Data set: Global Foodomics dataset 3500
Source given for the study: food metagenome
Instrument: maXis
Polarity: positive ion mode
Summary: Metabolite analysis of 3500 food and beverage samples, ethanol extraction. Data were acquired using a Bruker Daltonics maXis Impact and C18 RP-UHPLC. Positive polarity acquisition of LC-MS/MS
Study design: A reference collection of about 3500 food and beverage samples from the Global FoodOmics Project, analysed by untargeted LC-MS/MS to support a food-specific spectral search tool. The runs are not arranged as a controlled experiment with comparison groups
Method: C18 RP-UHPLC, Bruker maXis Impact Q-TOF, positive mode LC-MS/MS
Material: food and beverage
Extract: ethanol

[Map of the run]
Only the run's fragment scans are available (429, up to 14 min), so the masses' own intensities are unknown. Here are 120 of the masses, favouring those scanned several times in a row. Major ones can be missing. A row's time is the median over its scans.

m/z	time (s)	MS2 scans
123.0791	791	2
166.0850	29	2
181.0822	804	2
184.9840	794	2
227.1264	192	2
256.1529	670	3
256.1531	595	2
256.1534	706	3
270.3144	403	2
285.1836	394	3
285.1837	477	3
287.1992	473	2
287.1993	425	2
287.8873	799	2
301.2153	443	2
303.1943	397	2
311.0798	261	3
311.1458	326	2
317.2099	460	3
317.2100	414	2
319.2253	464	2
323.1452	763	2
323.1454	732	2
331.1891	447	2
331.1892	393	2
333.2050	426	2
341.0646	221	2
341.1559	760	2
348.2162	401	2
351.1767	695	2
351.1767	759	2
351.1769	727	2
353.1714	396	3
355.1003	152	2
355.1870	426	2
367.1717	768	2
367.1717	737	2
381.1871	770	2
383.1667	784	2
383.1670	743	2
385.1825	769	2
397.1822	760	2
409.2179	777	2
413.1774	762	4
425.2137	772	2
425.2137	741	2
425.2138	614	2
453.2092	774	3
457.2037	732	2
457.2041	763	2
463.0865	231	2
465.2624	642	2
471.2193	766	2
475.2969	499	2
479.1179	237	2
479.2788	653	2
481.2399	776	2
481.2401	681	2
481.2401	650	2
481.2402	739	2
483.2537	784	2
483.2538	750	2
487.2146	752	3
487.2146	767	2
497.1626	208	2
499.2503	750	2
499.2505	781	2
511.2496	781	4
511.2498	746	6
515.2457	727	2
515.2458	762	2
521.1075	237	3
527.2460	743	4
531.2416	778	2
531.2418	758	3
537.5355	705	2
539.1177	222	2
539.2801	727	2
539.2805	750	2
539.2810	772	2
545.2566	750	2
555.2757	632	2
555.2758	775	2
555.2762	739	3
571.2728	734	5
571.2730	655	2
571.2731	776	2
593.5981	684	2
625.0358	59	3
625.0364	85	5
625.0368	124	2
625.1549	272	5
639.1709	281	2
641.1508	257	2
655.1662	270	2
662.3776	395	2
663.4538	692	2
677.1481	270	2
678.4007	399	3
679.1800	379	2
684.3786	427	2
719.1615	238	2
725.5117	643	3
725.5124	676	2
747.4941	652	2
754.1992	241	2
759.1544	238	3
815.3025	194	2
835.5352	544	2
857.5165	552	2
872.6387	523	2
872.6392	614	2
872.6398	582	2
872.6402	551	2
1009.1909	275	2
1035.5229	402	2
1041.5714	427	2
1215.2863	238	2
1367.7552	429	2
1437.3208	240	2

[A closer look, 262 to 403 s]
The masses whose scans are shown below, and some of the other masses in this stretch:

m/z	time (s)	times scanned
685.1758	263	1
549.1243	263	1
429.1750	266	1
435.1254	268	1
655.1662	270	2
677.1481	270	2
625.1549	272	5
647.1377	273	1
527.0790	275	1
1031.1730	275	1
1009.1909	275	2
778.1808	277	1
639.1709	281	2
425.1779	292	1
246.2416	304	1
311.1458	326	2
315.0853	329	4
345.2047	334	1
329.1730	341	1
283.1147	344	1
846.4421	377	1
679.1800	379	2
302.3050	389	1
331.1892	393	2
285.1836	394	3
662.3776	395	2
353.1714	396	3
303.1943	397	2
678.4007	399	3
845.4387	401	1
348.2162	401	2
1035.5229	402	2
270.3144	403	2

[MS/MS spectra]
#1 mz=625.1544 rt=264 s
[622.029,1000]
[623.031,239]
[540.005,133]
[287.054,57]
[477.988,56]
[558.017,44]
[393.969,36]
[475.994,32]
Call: Ion formula C31H29O14+; adduct and structure open. This scan alone may not settle the call. Much of the strong signal is not assigned to this ion.

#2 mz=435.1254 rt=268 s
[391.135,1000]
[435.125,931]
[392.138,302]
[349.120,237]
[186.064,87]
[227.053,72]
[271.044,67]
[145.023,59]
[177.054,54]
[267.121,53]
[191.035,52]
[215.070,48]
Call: Likely formula C19H24O10 ([M+Na]+, ion C19H24NaO10+). (p = 0.94).
Peaks:
  435.125 C19H24NaO10+ precursor
  391.135 C18H24NaO8+ (CO2 lost)
  349.120 C16H22NaO7+ (C3H2O3 lost)
  271.044 C11H11O8+
  215.070 C13H11O3+
  177.054 C10H9O3+
  145.023 C7H6NaO2+
Possible structures for C19H24O10 [M+Na]+ (probability):
  C=CCc1ccc(OC2OC(COC(=O)CC(=O)O)C(O)C(O)C2O)c(OC)c1 (0.45)
  not listed (0.55)

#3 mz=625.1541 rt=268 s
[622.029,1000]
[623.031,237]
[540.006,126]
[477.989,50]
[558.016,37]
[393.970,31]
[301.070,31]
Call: Ion formula C31H29O14+; adduct and structure open. This scan alone may not settle the call. Much of the strong signal is not assigned to this ion.

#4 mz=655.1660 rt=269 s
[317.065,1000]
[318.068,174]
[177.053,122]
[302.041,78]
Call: Ion formula C32H31O15+; adduct and structure open. (p = 1.00). Likely class: Flavonoids.
Peaks:
  317.065 C16H13O7+
  177.053 C10H9O3+

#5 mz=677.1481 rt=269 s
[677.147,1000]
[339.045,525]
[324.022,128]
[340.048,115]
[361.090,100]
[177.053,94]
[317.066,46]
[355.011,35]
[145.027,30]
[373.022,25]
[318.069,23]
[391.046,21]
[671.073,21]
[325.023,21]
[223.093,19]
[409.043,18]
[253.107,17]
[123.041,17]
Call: Likely formula C32H30O15 ([M+Na]+, ion C32H30NaO15+). (p = 0.92).
Peaks:
  677.147 C32H30NaO15+ precursor
  177.053 C10H9O3+
  145.027 C9H5O2+
Possible structures for C32H30O15 [M+Na]+ (probability):
  COc1cc(C=CC(=O)OCC2OC(Oc3cc4oc(-c5ccc(O)c(O)c5)cc(=O)c4c(O)c3OC)C(O)C(O)C2O)ccc1O (in silico) (0.12)
  COc1cc(C=CC(=O)OCC2OC(Oc3cc(O)c4c(=O)c(O)c(-c5ccc(O)c(OC)c5)oc4c3)C(O)C(O)C2O)ccc1O (0.08)
  not listed (0.80)

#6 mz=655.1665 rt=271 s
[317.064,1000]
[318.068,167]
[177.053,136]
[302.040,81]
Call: Appears at about the same time as scan 5, and the two masses fit one molecule, C32H30O15, as [M+Na]+ there and [M+H]+ here. So this ion is probably C32H31O15+.
Peaks:
  317.064 C16H13O7+
  177.053 C10H9O3+

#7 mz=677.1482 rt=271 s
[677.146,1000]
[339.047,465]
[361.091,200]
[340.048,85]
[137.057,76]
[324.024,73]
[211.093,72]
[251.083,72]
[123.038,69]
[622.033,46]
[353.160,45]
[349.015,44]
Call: Likely formula C32H30O15 ([M+Na]+, ion C32H30NaO15+). (p = 0.90). Likely class: Flavonoids. This scan alone may not settle the call.
Possible structures for C32H30O15 [M+Na]+ (probability):
  COc1cc(C=CC(=O)OCC2OC(Oc3cc4oc(-c5ccc(O)c(O)c5)cc(=O)c4c(O)c3OC)C(O)C(O)C2O)ccc1O (in silico) (0.11)
  COc1cc(C=CC(=O)OCC2OC(Oc3cc(O)c4c(=O)c(O)c(-c5ccc(O)c(OC)c5)oc4c3)C(O)C(O)C2O)ccc1O (0.07)
  not listed (0.82)

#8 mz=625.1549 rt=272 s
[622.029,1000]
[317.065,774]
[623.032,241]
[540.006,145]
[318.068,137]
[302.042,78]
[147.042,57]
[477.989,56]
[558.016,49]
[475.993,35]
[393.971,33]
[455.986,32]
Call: Ion formula C31H29O14+; adduct and structure open. Much of the strong signal is not assigned to this ion.

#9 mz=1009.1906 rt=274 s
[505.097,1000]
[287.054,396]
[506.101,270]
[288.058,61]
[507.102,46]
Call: Ion formula C46H41O26+; adduct and structure open. (p = 0.95).
Peaks:
  287.054 C15H11O6+

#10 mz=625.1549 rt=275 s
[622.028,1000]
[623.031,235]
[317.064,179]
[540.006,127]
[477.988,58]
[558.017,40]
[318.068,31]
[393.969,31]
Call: Ion formula C31H29O14+; adduct and structure open. This scan alone may not settle the call. Much of the strong signal is not assigned to this ion.

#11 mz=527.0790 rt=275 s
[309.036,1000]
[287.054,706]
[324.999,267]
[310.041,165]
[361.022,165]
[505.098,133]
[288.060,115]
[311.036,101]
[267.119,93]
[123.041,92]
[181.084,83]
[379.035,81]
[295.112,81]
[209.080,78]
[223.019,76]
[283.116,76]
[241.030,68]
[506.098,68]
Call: Likely formula C23H20O13 ([M+Na]+, ion C23H20NaO13+). (p = 0.96). Likely class: Flavonoids.
Peaks:
  379.035 C18H12NaO8+
  287.054 C15H11O6+
  223.019 C8H8NaO6+

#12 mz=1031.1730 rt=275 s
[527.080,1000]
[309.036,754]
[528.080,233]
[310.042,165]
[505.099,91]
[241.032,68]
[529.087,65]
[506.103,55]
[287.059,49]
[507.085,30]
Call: Elutes with scan 11, and together they fit one molecule, C23H20O13, as [M+Na]+ there and [2M+Na]+ here. That would make the ion C46H40NaO26+.

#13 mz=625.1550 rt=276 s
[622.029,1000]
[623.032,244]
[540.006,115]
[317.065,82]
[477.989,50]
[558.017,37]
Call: Ion formula C31H29O14+; adduct and structure open. This scan alone may not settle the call. Much of the strong signal is not assigned to this ion.

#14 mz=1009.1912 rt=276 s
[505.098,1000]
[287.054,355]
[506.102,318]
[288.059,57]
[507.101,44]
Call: Comes out with scan 11, and together they fit one molecule, C23H20O13, as [M+Na]+ there and [2M+H]+ here. So this ion is probably C46H41O26+.
Peaks:
  287.054 C15H11O6+

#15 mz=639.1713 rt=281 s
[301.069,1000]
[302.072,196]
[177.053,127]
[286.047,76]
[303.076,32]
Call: Ion formula C32H31O14+; adduct and structure open. (p = 0.99). Likely class: Flavonoids.
Peaks:
  301.069 C16H13O6+
  177.053 C10H9O3+

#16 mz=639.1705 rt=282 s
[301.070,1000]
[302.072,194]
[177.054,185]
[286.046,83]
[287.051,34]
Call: Ion formula C32H31O14+; adduct and structure open. (p = 0.99). Likely class: Flavonoids.
Peaks:
  301.070 C16H13O6+
  177.054 C10H9O3+

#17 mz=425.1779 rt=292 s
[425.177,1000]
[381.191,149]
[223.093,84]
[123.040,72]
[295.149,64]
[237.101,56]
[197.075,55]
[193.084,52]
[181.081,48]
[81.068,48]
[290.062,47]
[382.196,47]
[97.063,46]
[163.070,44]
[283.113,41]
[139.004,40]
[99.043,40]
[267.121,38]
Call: Tentative composition C19H30NaO9+. This scan alone may not settle the call. (p = 0.68).
Peaks:
  425.177 C19H30NaO9+ precursor
  197.075 C8H14NaO4+
  163.070 C8H12NaO2+
  99.043 C5H7O2+
Possible structures for C19H30O9 [M+Na]+ (probability):
  C=CC(C)(CCC=C(C)C)OC1OC(COC(=O)CC(=O)O)C(O)C(O)C1O (0.10)
  not listed (0.90)

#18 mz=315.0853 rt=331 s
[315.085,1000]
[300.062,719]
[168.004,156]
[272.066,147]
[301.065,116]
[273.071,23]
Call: [M+H]+ of C17H14O6: Pectolinarigenin, COc1ccc(-c2cc(=O)c3c(O)c(OC)c(O)cc3o2)cc1, or an isomer much like it. (p = 0.93). Likely class: Flavonoids.
Possible structures for C17H14O6 [M+H]+ (probability):
  Pectolinarigenin, COc1ccc(-c2cc(=O)c3c(O)c(OC)c(O)cc3o2)cc1 (0.47)
  ladanein, COc1ccc(-c2cc(=O)c3c(O)c(O)c(OC)cc3o2)cc1 (0.07)
  not listed (0.46)

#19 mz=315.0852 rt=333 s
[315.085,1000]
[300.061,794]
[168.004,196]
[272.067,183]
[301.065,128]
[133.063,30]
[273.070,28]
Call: [M+H]+ of C17H14O6: Pectolinarigenin, COc1ccc(-c2cc(=O)c3c(O)c(OC)c(O)cc3o2)cc1, or an isomer much like it. (p = 0.93). Likely class: Flavonoids.
Possible structures for C17H14O6 [M+H]+ (probability):
  Pectolinarigenin, COc1ccc(-c2cc(=O)c3c(O)c(OC)c(O)cc3o2)cc1 (0.47)
  ladanein, COc1ccc(-c2cc(=O)c3c(O)c(O)c(OC)cc3o2)cc1 (0.07)
  not listed (0.46)

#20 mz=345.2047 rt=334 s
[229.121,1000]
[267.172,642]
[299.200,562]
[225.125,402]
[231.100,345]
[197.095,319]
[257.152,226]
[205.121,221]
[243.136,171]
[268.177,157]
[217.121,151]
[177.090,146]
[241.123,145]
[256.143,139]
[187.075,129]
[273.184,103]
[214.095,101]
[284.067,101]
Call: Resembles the [M+H]+ spectrum of carnosol (CC(C)c1cc2c(c(O)c1O)C13CCCC(C)(C)C1CC2OC3=O, m/z 331.1904); the precursor differs by +CH2. Ion C21H29O4+, neutral C21H28O4. The scaffold is a hypothesis.
Peaks:
  299.200 C20H27O2+ (CH2O2 lost)
  267.172 C19H23O+ (C2H6O3 lost)
  257.152 C17H21O2+ (C4H8O2 lost)
  243.136 C16H19O2+
  229.121 C15H17O2+
  225.125 C16H17O+
  217.121 C14H17O2+
  205.121 C13H17O2+
  197.095 C14H13O+
  187.075 C12H11O2+

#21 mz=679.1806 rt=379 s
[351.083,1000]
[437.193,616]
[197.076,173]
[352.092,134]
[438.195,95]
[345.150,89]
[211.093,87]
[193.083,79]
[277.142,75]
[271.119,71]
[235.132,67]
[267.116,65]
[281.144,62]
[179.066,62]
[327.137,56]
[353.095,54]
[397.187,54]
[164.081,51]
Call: Tentative composition C36H32NaO12+. This scan alone may not settle the call. (p = 0.88).
Peaks:
  277.142 C16H21O4+
  235.132 C14H19O3+
  197.076 C8H14NaO4+
  179.066 C8H12NaO3+

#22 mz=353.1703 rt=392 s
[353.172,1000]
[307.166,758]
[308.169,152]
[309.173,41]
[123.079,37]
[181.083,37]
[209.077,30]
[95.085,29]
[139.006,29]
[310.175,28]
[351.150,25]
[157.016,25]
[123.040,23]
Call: Likely formula C20H26O4 ([M+Na]+, ion C20H26NaO4+). (p = 0.77).
Peaks:
  353.172 C20H26NaO4+ precursor
  307.166 C19H24NaO2+ (CH2O2 lost)
  123.079 C8H11O+

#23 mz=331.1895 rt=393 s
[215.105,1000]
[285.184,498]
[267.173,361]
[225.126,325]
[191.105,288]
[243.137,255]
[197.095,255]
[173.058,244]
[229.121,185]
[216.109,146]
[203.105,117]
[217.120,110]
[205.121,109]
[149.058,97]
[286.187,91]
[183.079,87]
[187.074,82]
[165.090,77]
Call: Comes out with scan 22, and together they fit one molecule, C20H26O4, as [M+Na]+ there and [M+H]+ here. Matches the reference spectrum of carnosol. Formula C20H26O4, ion [M+H]+, structure CC(C)c1cc2c(c(O)c1O)C13CCCC(C)(C)C1CC2OC3=O.
Peaks:
  285.184 C19H25O2+ (CH2O2 lost)
  267.173 C19H23O+ (CH2O2 + H2O lost)
  243.137 C16H19O2+ (C4H8O2 lost)
  229.121 C15H17O2+
  225.126 C16H17O+
  217.120 C14H17O2+
  215.105 C14H15O2+
  205.121 C13H17O2+
  203.105 C13H15O2+
  197.095 C14H13O+
  191.105 C12H15O2+
  187.074 C12H11O2+
  183.079 C13H11O+
  173.058 C11H9O2+
  165.090 C10H13O2+
  149.058 C9H9O2+

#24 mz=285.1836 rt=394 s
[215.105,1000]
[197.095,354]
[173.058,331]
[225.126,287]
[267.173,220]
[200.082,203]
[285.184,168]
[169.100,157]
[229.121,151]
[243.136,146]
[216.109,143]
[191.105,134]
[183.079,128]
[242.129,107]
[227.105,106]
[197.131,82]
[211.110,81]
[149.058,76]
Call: Ion formula C19H25O2+; adduct and structure open. (p = 1.00).
Peaks:
  285.184 C19H25O2+ precursor
  267.173 C19H23O+ (H2O lost)
  243.136 C16H19O2+ (C3H6 lost)
  229.121 C15H17O2+ (C4H8 lost)
  227.105 C15H15O2+ (C4H10 lost)
  225.126 C16H17O+ (C3H8O lost)
  215.105 C14H15O2+ (C5H10 lost)
  211.110 C15H15O+ (C4H10O lost)
  197.131 C15H17+ (C4H8O2 lost)
  197.095 C14H13O+ (C5H12O lost)
  191.105 C12H15O2+ (C7H10 lost)
  183.079 C13H11O+
  173.058 C11H9O2+
  169.100 C13H13+
  149.058 C9H9O2+

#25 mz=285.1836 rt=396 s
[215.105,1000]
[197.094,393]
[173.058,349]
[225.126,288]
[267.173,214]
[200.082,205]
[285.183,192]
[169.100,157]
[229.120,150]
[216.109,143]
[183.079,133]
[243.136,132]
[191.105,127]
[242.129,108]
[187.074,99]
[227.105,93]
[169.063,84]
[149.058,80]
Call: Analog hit: carnosol | CC(C)c1cc2c(c(O)c1O)C13CCCC(C)(C)C1CC2OC3=O | [M+H]+ | delta -46.0055 | -CH2O2. Likely C19H24O2, observed as [M+H]+. The formula is firmer than the structure.
Peaks:
  285.183 C19H25O2+ precursor
  267.173 C19H23O+ (H2O lost)
  243.136 C16H19O2+ (C3H6 lost)
  229.120 C15H17O2+ (C4H8 lost)
  227.105 C15H15O2+ (C4H10 lost)
  225.126 C16H17O+ (C3H8O lost)
  215.105 C14H15O2+ (C5H10 lost)
  197.094 C14H13O+ (C5H12O lost)
  191.105 C12H15O2+ (C7H10 lost)
  187.074 C12H11O2+ (C7H14 lost)
  183.079 C13H11O+
  173.058 C11H9O2+
  169.100 C13H13+
  169.063 C12H9O+
  149.058 C9H9O2+

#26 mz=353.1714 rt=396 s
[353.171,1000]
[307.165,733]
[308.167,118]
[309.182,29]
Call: Appears at about the same time as scan 23, and together they fit one molecule, C20H26O4, as [M+H]+ there and [M+Na]+ here. The ion is then C20H26NaO4+.
Peaks:
  353.171 C20H26NaO4+ precursor
  307.165 C19H24NaO2+ (CH2O2 lost)

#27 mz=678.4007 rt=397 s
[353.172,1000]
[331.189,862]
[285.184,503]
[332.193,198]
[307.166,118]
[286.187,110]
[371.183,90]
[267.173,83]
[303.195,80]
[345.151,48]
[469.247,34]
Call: Appears at about the same time as scan 22, and the two masses fit one molecule, C20H26O4, as [M+Na]+ there and [2M+NH4]+ here. The ion is then C40H56NO8+.
Peaks:
  371.183 C22H27O5+
  353.172 C22H25O4+
  345.151 C16H25O8+
  331.189 C20H27O4+
  307.166 C21H23O2+
  285.184 C19H25O2+
  267.173 C19H23O+

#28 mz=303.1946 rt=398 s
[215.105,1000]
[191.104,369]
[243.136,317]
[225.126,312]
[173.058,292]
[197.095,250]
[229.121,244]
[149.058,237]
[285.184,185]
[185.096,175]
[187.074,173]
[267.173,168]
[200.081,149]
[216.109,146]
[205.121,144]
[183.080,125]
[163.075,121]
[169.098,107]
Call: Level 3: related to the [M+H]+ ion of carnosol, CC(C)c1cc2c(c(O)c1O)C13CCCC(C)(C)C1CC2OC3=O, with -CO (-27.9949 Da). Likely C19H26O3, observed as [M+H]+. The scaffold is a hypothesis.
Peaks:
  285.184 C19H25O2+ (H2O lost)
  267.173 C19H23O+ (2 H2O lost)
  243.136 C16H19O2+ (C3H8O lost)
  229.121 C15H17O2+ (C4H10O lost)
  225.126 C16H17O+
  215.105 C14H15O2+ (C5H12O lost)
  205.121 C13H17O2+ (C6H10O lost)
  191.104 C12H15O2+
  187.074 C12H11O2+
  185.096 C13H13O+
  173.058 C11H9O2+
  163.075 C10H11O2+
  149.058 C9H9O2+

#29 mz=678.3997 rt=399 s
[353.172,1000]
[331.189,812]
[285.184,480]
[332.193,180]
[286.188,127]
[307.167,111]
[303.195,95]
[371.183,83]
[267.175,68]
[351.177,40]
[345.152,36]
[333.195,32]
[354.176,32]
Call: Elutes with scan 22, and the two masses fit one molecule, C20H26O4, as [M+Na]+ there and [2M+NH4]+ here. That would make the ion C40H56NO8+.
Peaks:
  371.183 C22H27O5+
  353.172 C22H25O4+
  351.177 C19H27O6+
  331.189 C20H27O4+
  307.167 C21H23O2+
  303.195 C19H27O3+
  285.184 C19H25O2+

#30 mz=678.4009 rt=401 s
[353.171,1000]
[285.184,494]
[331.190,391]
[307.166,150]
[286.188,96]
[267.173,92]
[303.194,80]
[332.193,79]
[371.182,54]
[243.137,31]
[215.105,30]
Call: Elutes with scan 22, and together they fit one molecule, C20H26O4, as [M+Na]+ there and [2M+NH4]+ here. Going by this scan only: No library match. Candidate ion formulas, none certain: C33H60NO13+ 0.13; C40H56NO8+ 0.12.

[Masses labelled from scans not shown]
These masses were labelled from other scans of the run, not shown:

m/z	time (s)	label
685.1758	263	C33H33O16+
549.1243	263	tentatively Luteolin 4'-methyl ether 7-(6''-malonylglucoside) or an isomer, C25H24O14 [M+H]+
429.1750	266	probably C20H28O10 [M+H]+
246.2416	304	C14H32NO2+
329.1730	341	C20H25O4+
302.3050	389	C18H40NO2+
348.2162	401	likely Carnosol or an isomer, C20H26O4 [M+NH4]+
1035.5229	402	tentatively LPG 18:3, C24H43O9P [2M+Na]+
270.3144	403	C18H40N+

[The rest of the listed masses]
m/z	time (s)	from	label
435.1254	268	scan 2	probably C19H24O10 [M+Na]+
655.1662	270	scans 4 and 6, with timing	probably [M+H]+ of the molecule that gives 677.1481 (C32H30O15)
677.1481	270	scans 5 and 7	probably C32H30O15 [M+Na]+
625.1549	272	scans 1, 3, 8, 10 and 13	probably C31H29O14+ (the spectrum may be mixed)
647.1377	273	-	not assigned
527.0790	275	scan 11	probably C23H20O13 [M+Na]+
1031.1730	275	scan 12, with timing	probably [2M+Na]+ of the molecule that gives 527.0790 (C23H20O13)
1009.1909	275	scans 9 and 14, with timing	probably [2M+H]+ of the molecule that gives 527.0790 (C23H20O13)
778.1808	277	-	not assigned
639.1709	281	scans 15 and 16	C32H31O14+
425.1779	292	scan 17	tentatively C19H30NaO9+
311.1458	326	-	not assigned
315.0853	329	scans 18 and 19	Pectolinarigenin or an isomer, C17H14O6 [M+H]+
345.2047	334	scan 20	probably C21H28O4 [M+H]+
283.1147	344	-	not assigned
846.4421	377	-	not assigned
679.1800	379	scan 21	tentatively C36H32NaO12+
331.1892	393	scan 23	putatively carnosol, C20H26O4 [M+H]+
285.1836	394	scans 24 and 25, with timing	probably [M+H-H2O]+ of the molecule that gives 303.1943 (C19H26O3)
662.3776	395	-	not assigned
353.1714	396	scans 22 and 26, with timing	probably [M+Na]+ of the molecule that gives 331.1892 (putatively carnosol)
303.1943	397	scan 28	probably C19H26O3 [M+H]+
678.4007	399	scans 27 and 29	tentatively C40H56NO8+
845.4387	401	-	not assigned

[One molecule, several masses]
- At 270 s, 2 masses probably come from one molecule, C32H30O15: 677.1481 [M+Na]+ and 655.1662 [M+H]+.
- At 275 s, 3 masses probably come from one molecule, C23H20O13: 527.0790 [M+Na]+, 1009.1909 [2M+H]+ and 1031.1730 [2M+Na]+.
- At 393 s, 2 masses probably come from one molecule, putatively carnosol (C20H26O4): 331.1892 [M+H]+ and 353.1714 [M+Na]+.
- At 397 s, 2 masses probably come from one molecule, C19H26O3: 303.1943 [M+H]+ and 285.1836 [M+H-H2O]+.